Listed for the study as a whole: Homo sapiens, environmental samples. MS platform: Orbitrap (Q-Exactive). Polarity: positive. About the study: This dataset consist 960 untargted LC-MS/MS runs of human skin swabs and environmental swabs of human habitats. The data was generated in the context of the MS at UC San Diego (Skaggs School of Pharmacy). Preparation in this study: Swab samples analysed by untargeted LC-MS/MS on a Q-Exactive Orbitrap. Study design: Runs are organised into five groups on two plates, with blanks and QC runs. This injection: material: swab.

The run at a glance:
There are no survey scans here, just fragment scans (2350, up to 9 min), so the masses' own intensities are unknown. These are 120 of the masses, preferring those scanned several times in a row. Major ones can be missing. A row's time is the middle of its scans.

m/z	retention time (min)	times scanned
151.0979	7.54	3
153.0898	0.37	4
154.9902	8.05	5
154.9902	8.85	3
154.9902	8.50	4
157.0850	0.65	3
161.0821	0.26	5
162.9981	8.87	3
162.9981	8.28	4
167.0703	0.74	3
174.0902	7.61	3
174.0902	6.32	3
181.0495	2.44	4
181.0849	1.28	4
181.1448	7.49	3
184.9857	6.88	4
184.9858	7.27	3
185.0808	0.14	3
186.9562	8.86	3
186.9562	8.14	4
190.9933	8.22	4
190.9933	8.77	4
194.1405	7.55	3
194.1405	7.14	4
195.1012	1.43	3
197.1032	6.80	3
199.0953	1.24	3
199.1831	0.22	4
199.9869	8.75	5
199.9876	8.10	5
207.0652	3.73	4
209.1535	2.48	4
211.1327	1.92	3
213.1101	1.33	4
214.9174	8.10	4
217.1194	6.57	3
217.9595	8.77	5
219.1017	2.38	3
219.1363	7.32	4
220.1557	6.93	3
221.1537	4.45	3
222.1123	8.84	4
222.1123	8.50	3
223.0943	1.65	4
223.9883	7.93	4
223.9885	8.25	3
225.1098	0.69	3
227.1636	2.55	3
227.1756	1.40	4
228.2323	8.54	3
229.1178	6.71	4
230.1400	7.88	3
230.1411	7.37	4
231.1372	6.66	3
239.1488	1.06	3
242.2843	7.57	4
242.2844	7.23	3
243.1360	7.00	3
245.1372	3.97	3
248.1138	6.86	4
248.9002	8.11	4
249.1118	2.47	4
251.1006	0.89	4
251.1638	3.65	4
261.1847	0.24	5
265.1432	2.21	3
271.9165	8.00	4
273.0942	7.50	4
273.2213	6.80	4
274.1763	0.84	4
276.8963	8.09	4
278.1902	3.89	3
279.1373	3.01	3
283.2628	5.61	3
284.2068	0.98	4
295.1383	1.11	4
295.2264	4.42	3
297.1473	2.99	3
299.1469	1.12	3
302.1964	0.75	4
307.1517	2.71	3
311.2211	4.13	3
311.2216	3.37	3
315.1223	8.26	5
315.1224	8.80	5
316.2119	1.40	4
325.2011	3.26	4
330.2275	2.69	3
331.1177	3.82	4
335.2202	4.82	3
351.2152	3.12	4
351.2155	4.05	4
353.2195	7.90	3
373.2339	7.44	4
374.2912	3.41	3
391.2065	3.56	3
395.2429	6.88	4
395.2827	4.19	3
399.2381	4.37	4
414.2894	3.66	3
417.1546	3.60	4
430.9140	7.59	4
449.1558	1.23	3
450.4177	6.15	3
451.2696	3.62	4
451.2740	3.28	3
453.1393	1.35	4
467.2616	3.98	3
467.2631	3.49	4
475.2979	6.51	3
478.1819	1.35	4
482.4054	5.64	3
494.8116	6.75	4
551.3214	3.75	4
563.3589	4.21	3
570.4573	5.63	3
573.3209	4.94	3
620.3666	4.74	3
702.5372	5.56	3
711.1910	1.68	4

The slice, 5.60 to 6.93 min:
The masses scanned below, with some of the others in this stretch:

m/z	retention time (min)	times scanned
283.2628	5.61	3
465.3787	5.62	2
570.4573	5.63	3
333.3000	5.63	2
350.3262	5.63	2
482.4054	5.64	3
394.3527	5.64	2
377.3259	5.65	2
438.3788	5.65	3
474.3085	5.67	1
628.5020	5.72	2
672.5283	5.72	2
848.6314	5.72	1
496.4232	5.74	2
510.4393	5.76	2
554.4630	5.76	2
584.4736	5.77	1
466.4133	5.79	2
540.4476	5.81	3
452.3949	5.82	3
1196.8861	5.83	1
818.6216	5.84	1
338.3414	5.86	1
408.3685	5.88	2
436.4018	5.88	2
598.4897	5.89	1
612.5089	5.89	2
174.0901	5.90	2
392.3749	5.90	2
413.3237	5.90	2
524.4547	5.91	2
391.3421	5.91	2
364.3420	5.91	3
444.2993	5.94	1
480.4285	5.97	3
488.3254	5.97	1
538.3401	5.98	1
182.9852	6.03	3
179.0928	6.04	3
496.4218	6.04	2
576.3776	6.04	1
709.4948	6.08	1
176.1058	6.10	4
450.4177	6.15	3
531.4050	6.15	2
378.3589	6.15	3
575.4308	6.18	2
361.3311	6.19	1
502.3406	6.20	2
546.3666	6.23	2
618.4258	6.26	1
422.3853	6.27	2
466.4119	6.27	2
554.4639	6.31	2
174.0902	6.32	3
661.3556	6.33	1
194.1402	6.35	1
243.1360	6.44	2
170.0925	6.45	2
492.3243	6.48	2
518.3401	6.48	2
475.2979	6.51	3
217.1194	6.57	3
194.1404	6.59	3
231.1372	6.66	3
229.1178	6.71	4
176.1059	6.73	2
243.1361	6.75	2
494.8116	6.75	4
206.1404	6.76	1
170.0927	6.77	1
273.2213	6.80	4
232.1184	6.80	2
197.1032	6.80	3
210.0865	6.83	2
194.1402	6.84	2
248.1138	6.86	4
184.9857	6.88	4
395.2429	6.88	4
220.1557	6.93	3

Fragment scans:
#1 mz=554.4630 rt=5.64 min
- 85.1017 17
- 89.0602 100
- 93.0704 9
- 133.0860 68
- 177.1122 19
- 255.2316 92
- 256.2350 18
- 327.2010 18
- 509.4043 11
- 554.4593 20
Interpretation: Tentative composition C29H64NO8+.
Candidates for C29H60O8 [M+NH4]+, with the chance of each:
CCCCCCCCCCCCCCCOCCOCCOCCOCCOCCOCCOCCO, p=0.36
none of these, p=0.64
Peak assignments:
85.1017 C6H13+
93.0704 C7H9+
255.2316 C16H31O2+
327.2010 C14H31O8+
509.4043 C27H57O8+
554.4593 C29H64NO8+ precursor

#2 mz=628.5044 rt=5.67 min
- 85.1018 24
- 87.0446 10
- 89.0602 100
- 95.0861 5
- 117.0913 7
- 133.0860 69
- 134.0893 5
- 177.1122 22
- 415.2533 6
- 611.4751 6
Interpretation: Low-mass fragments fit 133.0860 C6H13O3+, 117.0913 C6H13O2+, 95.0861 C7H11+, 89.0602 C4H9O2+, 87.0446 C4H7O2+, 85.1018 C6H13+. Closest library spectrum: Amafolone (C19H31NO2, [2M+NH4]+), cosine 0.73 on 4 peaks; too weak to name it.

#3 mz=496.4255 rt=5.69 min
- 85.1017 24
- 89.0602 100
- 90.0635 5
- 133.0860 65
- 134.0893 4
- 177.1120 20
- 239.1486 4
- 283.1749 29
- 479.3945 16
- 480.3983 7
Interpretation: Low-mass fragments fit 133.0860 C6H13O3+, 89.0602 C4H9O2+, 85.1017 C6H13+.

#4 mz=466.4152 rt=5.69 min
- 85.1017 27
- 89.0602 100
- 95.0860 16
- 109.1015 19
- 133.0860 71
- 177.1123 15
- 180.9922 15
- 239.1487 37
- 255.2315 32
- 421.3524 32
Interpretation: Low-mass fragments fit 133.0860 C6H13O3+, 109.1015 C8H13+, 95.0860 C7H11+, 89.0602 C4H9O2+, 85.1017 C6H13+.

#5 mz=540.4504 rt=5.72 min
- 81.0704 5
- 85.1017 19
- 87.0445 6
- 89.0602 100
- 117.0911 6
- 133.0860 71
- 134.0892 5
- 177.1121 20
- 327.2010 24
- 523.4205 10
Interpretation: [M+NH4]+ of C28H58O8; a weak lead is CCCCCCCCCCCCCCOCCOCCOCCOCCOCCOCCOCCO or something close to it. Class: Organooxygen compounds.
Peak assignments:
81.0704 C6H9+
85.1017 C6H13+
87.0445 C4H7O2+
117.0911 C6H13O2+
327.2010 C14H31O8+
523.4205 C28H59O8+

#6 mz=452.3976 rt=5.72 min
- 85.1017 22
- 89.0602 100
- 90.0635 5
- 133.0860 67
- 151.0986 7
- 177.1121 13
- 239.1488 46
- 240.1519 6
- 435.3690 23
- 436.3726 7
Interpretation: Low-mass fragments fit 133.0860 C6H13O3+, 89.0602 C4H9O2+, 85.1017 C6H13+.

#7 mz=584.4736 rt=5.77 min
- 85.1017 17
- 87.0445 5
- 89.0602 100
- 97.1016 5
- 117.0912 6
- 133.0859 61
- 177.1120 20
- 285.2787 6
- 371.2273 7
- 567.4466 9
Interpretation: [M+NH4]+ of C30H62O9; a weak lead is CCCCCCCCCCCCCCOCCOCCOCCOCCOCCOCCOCCOCCO or something close to it. Class: Organooxygen compounds.
Peak assignments:
85.1017 C6H13+
87.0445 C4H7O2+
89.0602 C4H9O2+
97.1016 C7H13+
117.0912 C6H13O2+
133.0859 C6H13O3+
177.1120 C8H17O4+
285.2787 C18H37O2+
371.2273 C16H35O9+
567.4466 C30H63O9+

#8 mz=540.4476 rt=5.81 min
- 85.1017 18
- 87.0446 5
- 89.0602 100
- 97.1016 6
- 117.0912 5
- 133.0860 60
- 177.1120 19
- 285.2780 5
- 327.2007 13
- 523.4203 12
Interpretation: [M+NH4]+ of C28H58O8; a weak lead is CCCCCCCCCCCCCCOCCOCCOCCOCCOCCOCCOCCO or something close to it. Class: Organooxygen compounds.
Peak assignments:
85.1017 C6H13+
87.0446 C4H7O2+
97.1016 C7H13+
117.0912 C6H13O2+
327.2007 C14H31O8+
523.4203 C28H59O8+

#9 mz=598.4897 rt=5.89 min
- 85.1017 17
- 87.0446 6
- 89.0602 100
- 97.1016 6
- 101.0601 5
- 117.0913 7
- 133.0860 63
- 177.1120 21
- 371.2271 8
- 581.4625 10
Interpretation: [M+NH4]+ of C31H64O9; a weak lead is CCCCCCCCCCCCCCCOCCOCCOCCOCCOCCOCCOCCOCCO or something close to it. Class: Organooxygen compounds.
Peak assignments:
85.1017 C6H13+
87.0446 C4H7O2+
97.1016 C7H13+
101.0601 C5H9O2+
117.0913 C6H13O2+
371.2271 C16H35O9+
581.4625 C31H65O9+

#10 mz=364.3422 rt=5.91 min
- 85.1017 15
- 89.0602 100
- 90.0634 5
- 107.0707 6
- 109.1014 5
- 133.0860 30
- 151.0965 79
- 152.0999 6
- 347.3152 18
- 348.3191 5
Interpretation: [M+NH4]+ of C20H42O4; a weak lead is 2-[2-(2-tetradecoxyethoxy)ethoxy]ethanol, CCCCCCCCCCCCCCOCCOCCOCCO or something close to it. Class: Organooxygen compounds.
Peak assignments:
85.1017 C6H13+
107.0707 C4H11O3+
109.1014 C8H13+
151.0965 C6H15O4+
347.3152 C20H43O4+

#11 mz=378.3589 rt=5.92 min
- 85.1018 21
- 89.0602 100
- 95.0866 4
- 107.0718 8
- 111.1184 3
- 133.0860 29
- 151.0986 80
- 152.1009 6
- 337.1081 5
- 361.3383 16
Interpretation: Low-mass fragments fit 133.0860 C6H13O3+, 89.0602 C4H9O2+, 85.1018 C6H13+.

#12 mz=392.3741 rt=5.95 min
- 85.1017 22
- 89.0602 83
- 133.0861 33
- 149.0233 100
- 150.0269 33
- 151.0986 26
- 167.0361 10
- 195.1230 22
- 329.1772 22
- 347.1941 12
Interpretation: Tentative composition C22H50NO4+.

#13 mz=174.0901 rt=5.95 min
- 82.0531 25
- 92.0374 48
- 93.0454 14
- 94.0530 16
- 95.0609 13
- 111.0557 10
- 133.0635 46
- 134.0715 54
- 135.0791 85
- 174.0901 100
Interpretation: Low-mass fragments fit 134.0715 C7H8N3+.

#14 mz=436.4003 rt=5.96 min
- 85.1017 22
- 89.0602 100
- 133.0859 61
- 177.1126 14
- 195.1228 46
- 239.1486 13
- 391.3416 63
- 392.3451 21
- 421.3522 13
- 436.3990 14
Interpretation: [M+NH4]+ of C24H50O5; a weak lead is 2-[2-[2-(2-hexadecoxyethoxy)ethoxy]ethoxy]ethanol, CCCCCCCCCCCCCCCCOCCOCCOCCOCCO or something close to it.
Peak assignments:
85.1017 C6H13+
195.1228 C8H19O5+
391.3416 C22H47O5+
436.3990 C24H54NO5+ precursor

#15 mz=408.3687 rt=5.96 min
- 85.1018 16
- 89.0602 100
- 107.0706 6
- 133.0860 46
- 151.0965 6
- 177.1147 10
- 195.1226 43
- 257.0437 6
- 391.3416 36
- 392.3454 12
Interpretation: [M+NH4]+ of C22H46O5; a weak lead is 2-[2-[2-(2-tetradecoxyethoxy)ethoxy]ethoxy]ethanol, CCCCCCCCCCCCCCOCCOCCOCCOCCO or something close to it. Class: Organooxygen compounds.
Peak assignments:
85.1018 C6H13+
107.0706 C4H11O3+
151.0965 C6H15O4+
195.1226 C8H19O5+
391.3416 C22H47O5+

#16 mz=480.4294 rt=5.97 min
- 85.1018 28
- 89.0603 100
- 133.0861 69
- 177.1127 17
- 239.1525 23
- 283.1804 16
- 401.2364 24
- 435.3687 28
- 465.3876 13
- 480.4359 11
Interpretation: Low-mass fragments fit 133.0861 C6H13O3+, 89.0603 C4H9O2+, 85.1018 C6H13+.

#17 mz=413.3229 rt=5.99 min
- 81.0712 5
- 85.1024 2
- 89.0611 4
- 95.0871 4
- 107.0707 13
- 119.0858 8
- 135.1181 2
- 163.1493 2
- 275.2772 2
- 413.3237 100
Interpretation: Comes out with scan 15, and together they fit one molecule, C22H46O5, as [M+NH4]+ there and [M+Na]+ here. The ion is then C22H46NaO5+.
Peak assignments:
107.0707 C4H11O3+
119.0858 C9H11+
163.1493 C12H19+
413.3237 C22H46NaO5+ precursor

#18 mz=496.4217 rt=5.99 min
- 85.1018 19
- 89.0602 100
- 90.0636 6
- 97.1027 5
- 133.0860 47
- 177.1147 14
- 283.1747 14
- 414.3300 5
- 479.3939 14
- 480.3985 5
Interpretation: [M+NH4]+ of C26H54O7; a weak lead is 3,6,9,12,15,18-Hexaoxadotriacontan-1-ol, CCCCCCCCCCCCCCOCCOCCOCCOCCOCCOCCO or something close to it. Class: Organooxygen compounds.
Peak assignments:
85.1018 C6H13+
283.1747 C12H27O7+
479.3939 C26H55O7+

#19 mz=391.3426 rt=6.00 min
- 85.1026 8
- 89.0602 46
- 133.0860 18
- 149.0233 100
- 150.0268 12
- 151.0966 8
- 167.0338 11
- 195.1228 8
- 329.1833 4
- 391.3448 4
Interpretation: Elutes with scan 15, and together they fit one molecule, C22H46O5, as [M+NH4]+ there and [M+H]+ here. So this ion is probably C22H47O5+.

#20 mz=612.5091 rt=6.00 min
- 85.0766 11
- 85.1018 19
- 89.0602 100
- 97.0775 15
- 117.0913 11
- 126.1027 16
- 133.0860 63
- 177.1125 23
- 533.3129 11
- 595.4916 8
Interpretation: Low-mass fragments fit 133.0860 C6H13O3+, 126.1027 C6H12N3+, 117.0913 C6H13O2+, 89.0602 C4H9O2+, 85.1018 C6H13+, 85.0766 C4H9N2+.

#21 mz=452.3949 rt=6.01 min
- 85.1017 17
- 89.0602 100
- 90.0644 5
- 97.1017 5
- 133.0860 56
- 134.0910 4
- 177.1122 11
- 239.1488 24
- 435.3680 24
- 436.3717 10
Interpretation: [M+NH4]+ of C24H50O6; a weak lead is CCCCCCCCCCCCCCOCCOCCOCCOCCOCCO or something close to it. Class: Organooxygen compounds.
Peak assignments:
85.1017 C6H13+
97.1017 C7H13+
239.1488 C10H23O6+
435.3680 C24H51O6+

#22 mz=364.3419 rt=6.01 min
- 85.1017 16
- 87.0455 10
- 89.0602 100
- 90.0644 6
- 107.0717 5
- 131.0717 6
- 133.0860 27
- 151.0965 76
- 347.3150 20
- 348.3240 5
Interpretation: [M+NH4]+ of C20H42O4; a weak lead is 2-[2-(2-tetradecoxyethoxy)ethoxy]ethanol, CCCCCCCCCCCCCCOCCOCCOCCO or something close to it. Class: Organooxygen compounds.
Peak assignments:
85.1017 C6H13+
151.0965 C6H15O4+
347.3150 C20H43O4+

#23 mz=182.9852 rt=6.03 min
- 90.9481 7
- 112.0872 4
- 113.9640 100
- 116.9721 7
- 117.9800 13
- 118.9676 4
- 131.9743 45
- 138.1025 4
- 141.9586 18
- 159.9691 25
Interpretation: Reads as inorganic or metal-containing ion.

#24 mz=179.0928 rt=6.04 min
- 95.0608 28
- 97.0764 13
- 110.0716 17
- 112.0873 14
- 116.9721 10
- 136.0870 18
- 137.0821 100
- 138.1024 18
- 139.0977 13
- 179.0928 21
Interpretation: C8H11N4O+; most likely C8H10N4O as [M+H]+. No structure assigned.
Peak assignments:
95.0608 C5H7N2+
97.0764 C5H9N2+
110.0716 C5H8N3+
112.0873 C5H10N3+
136.0870 C7H10N3+
137.0821 C6H9N4+
179.0928 C8H11N4O+ precursor

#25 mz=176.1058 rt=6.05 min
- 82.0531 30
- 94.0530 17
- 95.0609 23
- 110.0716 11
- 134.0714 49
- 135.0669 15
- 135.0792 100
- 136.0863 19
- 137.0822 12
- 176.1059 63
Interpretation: Low-mass fragments fit 134.0714 C7H8N3+, 110.0716 C5H8N3+.

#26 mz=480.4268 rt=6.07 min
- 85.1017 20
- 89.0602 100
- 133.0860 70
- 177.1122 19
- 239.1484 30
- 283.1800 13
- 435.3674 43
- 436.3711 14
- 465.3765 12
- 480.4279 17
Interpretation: [M+NH4]+ of C26H54O6; a weak lead is 2-[2-[2-[2-(2-hexadecoxyethoxy)ethoxy]ethoxy]ethoxy]ethanol, CCCCCCCCCCCCCCCCOCCOCCOCCOCCOCCO or something close to it.
Peak assignments:
85.1017 C6H13+
239.1484 C10H23O6+
435.3674 C24H51O6+
480.4279 C26H58NO6+ precursor

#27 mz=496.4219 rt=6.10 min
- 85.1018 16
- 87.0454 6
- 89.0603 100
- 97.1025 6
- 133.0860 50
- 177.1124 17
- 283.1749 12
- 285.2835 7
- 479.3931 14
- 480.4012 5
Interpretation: [M+NH4]+ of C26H54O7; a weak lead is 3,6,9,12,15,18-Hexaoxadotriacontan-1-ol, CCCCCCCCCCCCCCOCCOCCOCCOCCOCCOCCO or something close to it. Class: Organooxygen compounds.
Peak assignments:
85.1018 C6H13+
283.1749 C12H27O7+
479.3931 C26H55O7+

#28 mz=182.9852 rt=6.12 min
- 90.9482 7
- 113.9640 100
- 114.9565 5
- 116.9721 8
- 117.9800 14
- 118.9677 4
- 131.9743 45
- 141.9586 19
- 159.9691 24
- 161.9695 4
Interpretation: Reads as inorganic or metal-containing ion.

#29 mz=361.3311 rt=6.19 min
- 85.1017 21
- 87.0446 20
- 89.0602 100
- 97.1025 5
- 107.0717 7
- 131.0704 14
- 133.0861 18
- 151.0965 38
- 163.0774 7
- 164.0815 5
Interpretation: [M+H]+ of C21H44O4; a weak lead is 2-[2-(2-pentadecoxyethoxy)ethoxy]ethanol, CCCCCCCCCCCCCCCOCCOCCOCCO or something close to it. Class: Organooxygen compounds.
Peak assignments:
85.1017 C6H13+
87.0446 C4H7O2+
131.0704 C6H11O3+
151.0965 C6H15O4+

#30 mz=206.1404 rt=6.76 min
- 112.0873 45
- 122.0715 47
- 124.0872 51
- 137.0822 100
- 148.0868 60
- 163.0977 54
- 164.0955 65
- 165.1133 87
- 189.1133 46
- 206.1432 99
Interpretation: Losses from the precursor: NH3 to 189.1133. Low-mass fragments fit 148.0868 C8H10N3+, 137.0822 C6H9N4+, 124.0872 C6H10N3+, 122.0715 C6H8N3+, 112.0873 C5H10N3+.

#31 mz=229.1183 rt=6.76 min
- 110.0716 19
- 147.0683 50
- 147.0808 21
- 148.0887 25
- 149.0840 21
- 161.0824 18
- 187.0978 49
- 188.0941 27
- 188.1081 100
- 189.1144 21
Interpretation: Low-mass fragments fit 161.0824 C8H9N4+, 110.0716 C5H8N3+.

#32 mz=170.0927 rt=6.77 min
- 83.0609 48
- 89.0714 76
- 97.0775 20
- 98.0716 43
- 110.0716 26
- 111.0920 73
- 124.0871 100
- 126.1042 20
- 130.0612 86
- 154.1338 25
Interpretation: C7H12N3O2+; most likely C7H11N3O2 as [M+H]+. No structure assigned.
Peak assignments:
83.0609 C4H7N2+
89.0714 C3H9N2O+
98.0716 C4H8N3+
110.0716 C5H8N3+
111.0920 C6H11N2+
124.0871 C6H10N3+
130.0612 C4H8N3O2+

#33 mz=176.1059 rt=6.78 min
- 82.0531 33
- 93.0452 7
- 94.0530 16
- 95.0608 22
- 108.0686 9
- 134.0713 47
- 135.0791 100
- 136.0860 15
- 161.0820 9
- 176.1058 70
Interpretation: Low-mass fragments fit 134.0713 C7H8N3+.

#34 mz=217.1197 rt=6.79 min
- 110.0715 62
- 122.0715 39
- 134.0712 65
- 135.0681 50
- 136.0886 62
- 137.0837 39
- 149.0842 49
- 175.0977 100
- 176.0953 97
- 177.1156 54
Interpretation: Low-mass fragments fit 134.0712 C7H8N3+, 122.0715 C6H8N3+, 110.0715 C5H8N3+.

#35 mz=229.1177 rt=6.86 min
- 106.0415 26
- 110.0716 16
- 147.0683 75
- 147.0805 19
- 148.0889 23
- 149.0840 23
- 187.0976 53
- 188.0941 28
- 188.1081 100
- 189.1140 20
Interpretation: Low-mass fragments fit 110.0716 C5H8N3+.

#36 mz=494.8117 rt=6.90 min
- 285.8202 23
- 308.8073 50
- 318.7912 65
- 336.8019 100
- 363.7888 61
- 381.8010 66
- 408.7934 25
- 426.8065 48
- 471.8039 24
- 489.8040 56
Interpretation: Reads as inorganic or metal-containing ion.

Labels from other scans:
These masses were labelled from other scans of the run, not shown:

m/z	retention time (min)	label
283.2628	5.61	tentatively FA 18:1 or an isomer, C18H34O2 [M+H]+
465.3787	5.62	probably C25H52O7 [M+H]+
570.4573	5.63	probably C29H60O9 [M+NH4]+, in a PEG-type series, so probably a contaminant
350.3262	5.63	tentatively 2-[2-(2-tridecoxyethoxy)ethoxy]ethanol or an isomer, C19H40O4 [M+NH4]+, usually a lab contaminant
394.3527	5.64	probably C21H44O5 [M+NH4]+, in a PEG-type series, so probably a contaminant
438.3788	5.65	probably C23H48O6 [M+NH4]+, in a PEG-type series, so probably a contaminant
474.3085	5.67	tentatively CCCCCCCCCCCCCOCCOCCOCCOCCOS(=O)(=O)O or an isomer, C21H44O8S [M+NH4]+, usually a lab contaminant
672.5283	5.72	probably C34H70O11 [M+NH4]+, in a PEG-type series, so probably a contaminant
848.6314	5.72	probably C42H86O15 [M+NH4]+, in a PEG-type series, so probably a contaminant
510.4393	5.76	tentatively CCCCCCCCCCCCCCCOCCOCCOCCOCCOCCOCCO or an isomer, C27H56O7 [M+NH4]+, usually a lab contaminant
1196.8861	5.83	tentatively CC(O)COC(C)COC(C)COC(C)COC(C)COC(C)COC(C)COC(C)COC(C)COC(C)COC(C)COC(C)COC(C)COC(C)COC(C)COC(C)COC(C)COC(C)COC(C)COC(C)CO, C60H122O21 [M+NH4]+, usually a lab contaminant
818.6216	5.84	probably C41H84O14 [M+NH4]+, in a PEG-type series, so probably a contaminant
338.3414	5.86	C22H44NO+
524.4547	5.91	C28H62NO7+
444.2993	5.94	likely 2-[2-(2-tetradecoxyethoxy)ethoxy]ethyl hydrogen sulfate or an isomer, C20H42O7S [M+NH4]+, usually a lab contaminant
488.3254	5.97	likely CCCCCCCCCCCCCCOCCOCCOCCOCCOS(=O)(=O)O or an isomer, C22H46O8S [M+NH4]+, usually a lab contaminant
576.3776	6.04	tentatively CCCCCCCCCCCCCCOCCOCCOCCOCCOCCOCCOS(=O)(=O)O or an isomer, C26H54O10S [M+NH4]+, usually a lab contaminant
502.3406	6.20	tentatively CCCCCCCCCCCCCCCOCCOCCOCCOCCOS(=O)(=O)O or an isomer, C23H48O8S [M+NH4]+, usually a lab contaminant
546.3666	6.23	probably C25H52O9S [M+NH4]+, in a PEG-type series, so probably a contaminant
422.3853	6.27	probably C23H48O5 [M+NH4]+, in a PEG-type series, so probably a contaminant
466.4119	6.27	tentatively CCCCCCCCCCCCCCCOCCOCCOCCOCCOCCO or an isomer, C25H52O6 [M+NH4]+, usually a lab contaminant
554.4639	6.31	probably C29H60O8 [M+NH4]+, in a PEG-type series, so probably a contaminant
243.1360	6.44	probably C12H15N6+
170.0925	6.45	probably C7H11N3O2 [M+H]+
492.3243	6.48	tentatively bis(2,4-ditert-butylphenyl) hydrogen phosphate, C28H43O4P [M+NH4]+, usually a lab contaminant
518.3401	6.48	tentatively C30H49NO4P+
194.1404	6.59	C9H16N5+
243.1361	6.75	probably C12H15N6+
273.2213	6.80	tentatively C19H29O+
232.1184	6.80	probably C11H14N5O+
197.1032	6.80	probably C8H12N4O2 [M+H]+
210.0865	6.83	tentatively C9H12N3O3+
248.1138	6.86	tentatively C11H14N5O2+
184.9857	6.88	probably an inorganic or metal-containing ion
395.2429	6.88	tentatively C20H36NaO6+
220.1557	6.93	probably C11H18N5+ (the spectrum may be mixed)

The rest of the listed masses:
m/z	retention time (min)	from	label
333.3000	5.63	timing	probably [M+H]+ of the molecule that gives 350.3262 (tentatively 2-[2-(2-tridecoxyethoxy)ethoxy]ethanol or an isomer), usually a lab contaminant
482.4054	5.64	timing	probably [M+NH4]+ of the molecule that gives 465.3787 (C25H52O7)
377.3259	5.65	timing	probably [M+H]+ of the molecule that gives 394.3527 (C21H44O5), in a PEG-type series, so probably a contaminant
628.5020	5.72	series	likely a PEG-type polymer or detergent, one of a series 44.026 Da apart in neutral mass
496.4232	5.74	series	likely a PEG-type polymer or detergent, one of a series 44.026 Da apart in neutral mass
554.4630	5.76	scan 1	tentatively C29H64NO8+, in a PEG-type series, so probably a contaminant
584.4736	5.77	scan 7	tentatively CCCCCCCCCCCCCCOCCOCCOCCOCCOCCOCCOCCOCCO or an isomer, C30H62O9 [M+NH4]+, usually a lab contaminant
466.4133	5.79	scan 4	unlabelled
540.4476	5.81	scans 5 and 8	tentatively CCCCCCCCCCCCCCOCCOCCOCCOCCOCCOCCOCCO or an isomer, C28H58O8 [M+NH4]+, usually a lab contaminant
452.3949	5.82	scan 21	tentatively CCCCCCCCCCCCCCOCCOCCOCCOCCOCCO or an isomer, C24H50O6 [M+NH4]+, usually a lab contaminant
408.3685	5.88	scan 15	tentatively 2-[2-[2-(2-tetradecoxyethoxy)ethoxy]ethoxy]ethanol or an isomer, C22H46O5 [M+NH4]+, usually a lab contaminant
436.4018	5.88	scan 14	tentatively 2-[2-[2-(2-hexadecoxyethoxy)ethoxy]ethoxy]ethanol or an isomer, C24H50O5 [M+NH4]+, usually a lab contaminant
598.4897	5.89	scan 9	tentatively CCCCCCCCCCCCCCCOCCOCCOCCOCCOCCOCCOCCOCCO or an isomer, C31H64O9 [M+NH4]+, usually a lab contaminant
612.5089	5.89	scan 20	unlabelled
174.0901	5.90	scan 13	unlabelled
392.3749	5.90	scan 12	tentatively C22H50NO4+
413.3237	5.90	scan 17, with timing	probably [M+Na]+ of the molecule that gives 408.3685 (C22H46O5), usually a lab contaminant
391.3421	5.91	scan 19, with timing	probably [M+H]+ of the molecule that gives 408.3685 (C22H46O5), usually a lab contaminant
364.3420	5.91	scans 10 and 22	tentatively 2-[2-(2-tetradecoxyethoxy)ethoxy]ethanol or an isomer, C20H42O4 [M+NH4]+, usually a lab contaminant
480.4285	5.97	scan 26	tentatively 2-[2-[2-[2-(2-hexadecoxyethoxy)ethoxy]ethoxy]ethoxy]ethanol or an isomer, C26H54O6 [M+NH4]+, usually a lab contaminant
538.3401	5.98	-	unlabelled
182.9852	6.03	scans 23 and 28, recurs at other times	probably an inorganic or metal-containing ion (perhaps background, or a peak's tail)
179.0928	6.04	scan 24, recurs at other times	probably C8H10N4O [M+H]+ (perhaps background, or a peak's tail)
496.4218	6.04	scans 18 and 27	tentatively 3,6,9,12,15,18-Hexaoxadotriacontan-1-ol or an isomer, C26H54O7 [M+NH4]+, usually a lab contaminant
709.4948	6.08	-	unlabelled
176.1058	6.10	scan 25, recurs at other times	unlabelled (perhaps background, or a peak's tail)
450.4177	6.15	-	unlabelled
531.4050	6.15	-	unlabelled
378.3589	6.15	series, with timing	probably [M+NH4]+ of the molecule that gives 361.3311 (tentatively 2-[2-(2-pentadecoxyethoxy)ethoxy]ethanol or an isomer), usually a lab contaminant
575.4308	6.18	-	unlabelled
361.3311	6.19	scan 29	tentatively 2-[2-(2-pentadecoxyethoxy)ethoxy]ethanol or an isomer, C21H44O4 [M+H]+, usually a lab contaminant
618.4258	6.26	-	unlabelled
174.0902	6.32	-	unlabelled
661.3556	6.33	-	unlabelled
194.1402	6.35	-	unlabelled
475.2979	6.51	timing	probably [M+H]+ of the molecule that gives 492.3243 (C28H43O4P), usually a lab contaminant
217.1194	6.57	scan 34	unlabelled
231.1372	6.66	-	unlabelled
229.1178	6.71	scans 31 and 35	unlabelled
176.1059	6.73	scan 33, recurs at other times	unlabelled (perhaps background, or a peak's tail)
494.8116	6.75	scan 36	probably an inorganic or metal-containing ion
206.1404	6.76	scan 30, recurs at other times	unlabelled (perhaps background, or a peak's tail)
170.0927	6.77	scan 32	probably C7H11N3O2 [M+H]+
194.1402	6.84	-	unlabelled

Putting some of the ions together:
- At 5.62 min, 2 masses probably come from one molecule, C25H52O7: 465.3787 [M+H]+ and 482.4054 [M+NH4]+.
- At 5.63 min, 2 masses probably come from one molecule, tentatively 2-[2-(2-tridecoxyethoxy)ethoxy]ethanol or an isomer (C19H40O4), usually a lab contaminant: 350.3262 [M+NH4]+ and 333.3000 [M+H]+.
- At 5.64 min, 2 masses probably come from one molecule, C21H44O5, in a PEG-type series, so probably a contaminant: 394.3527 [M+NH4]+ and 377.3259 [M+H]+.
- At 5.88 min, 3 masses probably come from one molecule, tentatively 2-[2-[2-(2-tetradecoxyethoxy)ethoxy]ethoxy]ethanol or an isomer (C22H46O5), usually a lab contaminant: 408.3685 [M+NH4]+, 391.3421 [M+H]+ and 413.3237 [M+Na]+.
- At 6.19 min, 2 masses probably come from one molecule, tentatively 2-[2-(2-pentadecoxyethoxy)ethoxy]ethanol or an isomer (C21H44O4), usually a lab contaminant: 361.3311 [M+H]+ and 378.3589 [M+NH4]+.
- At 6.48 min, 2 masses probably come from one molecule, tentatively bis(2,4-ditert-butylphenyl) hydrogen phosphate (C28H43O4P), usually a lab contaminant: 492.3243 [M+NH4]+ and 475.2979 [M+H]+.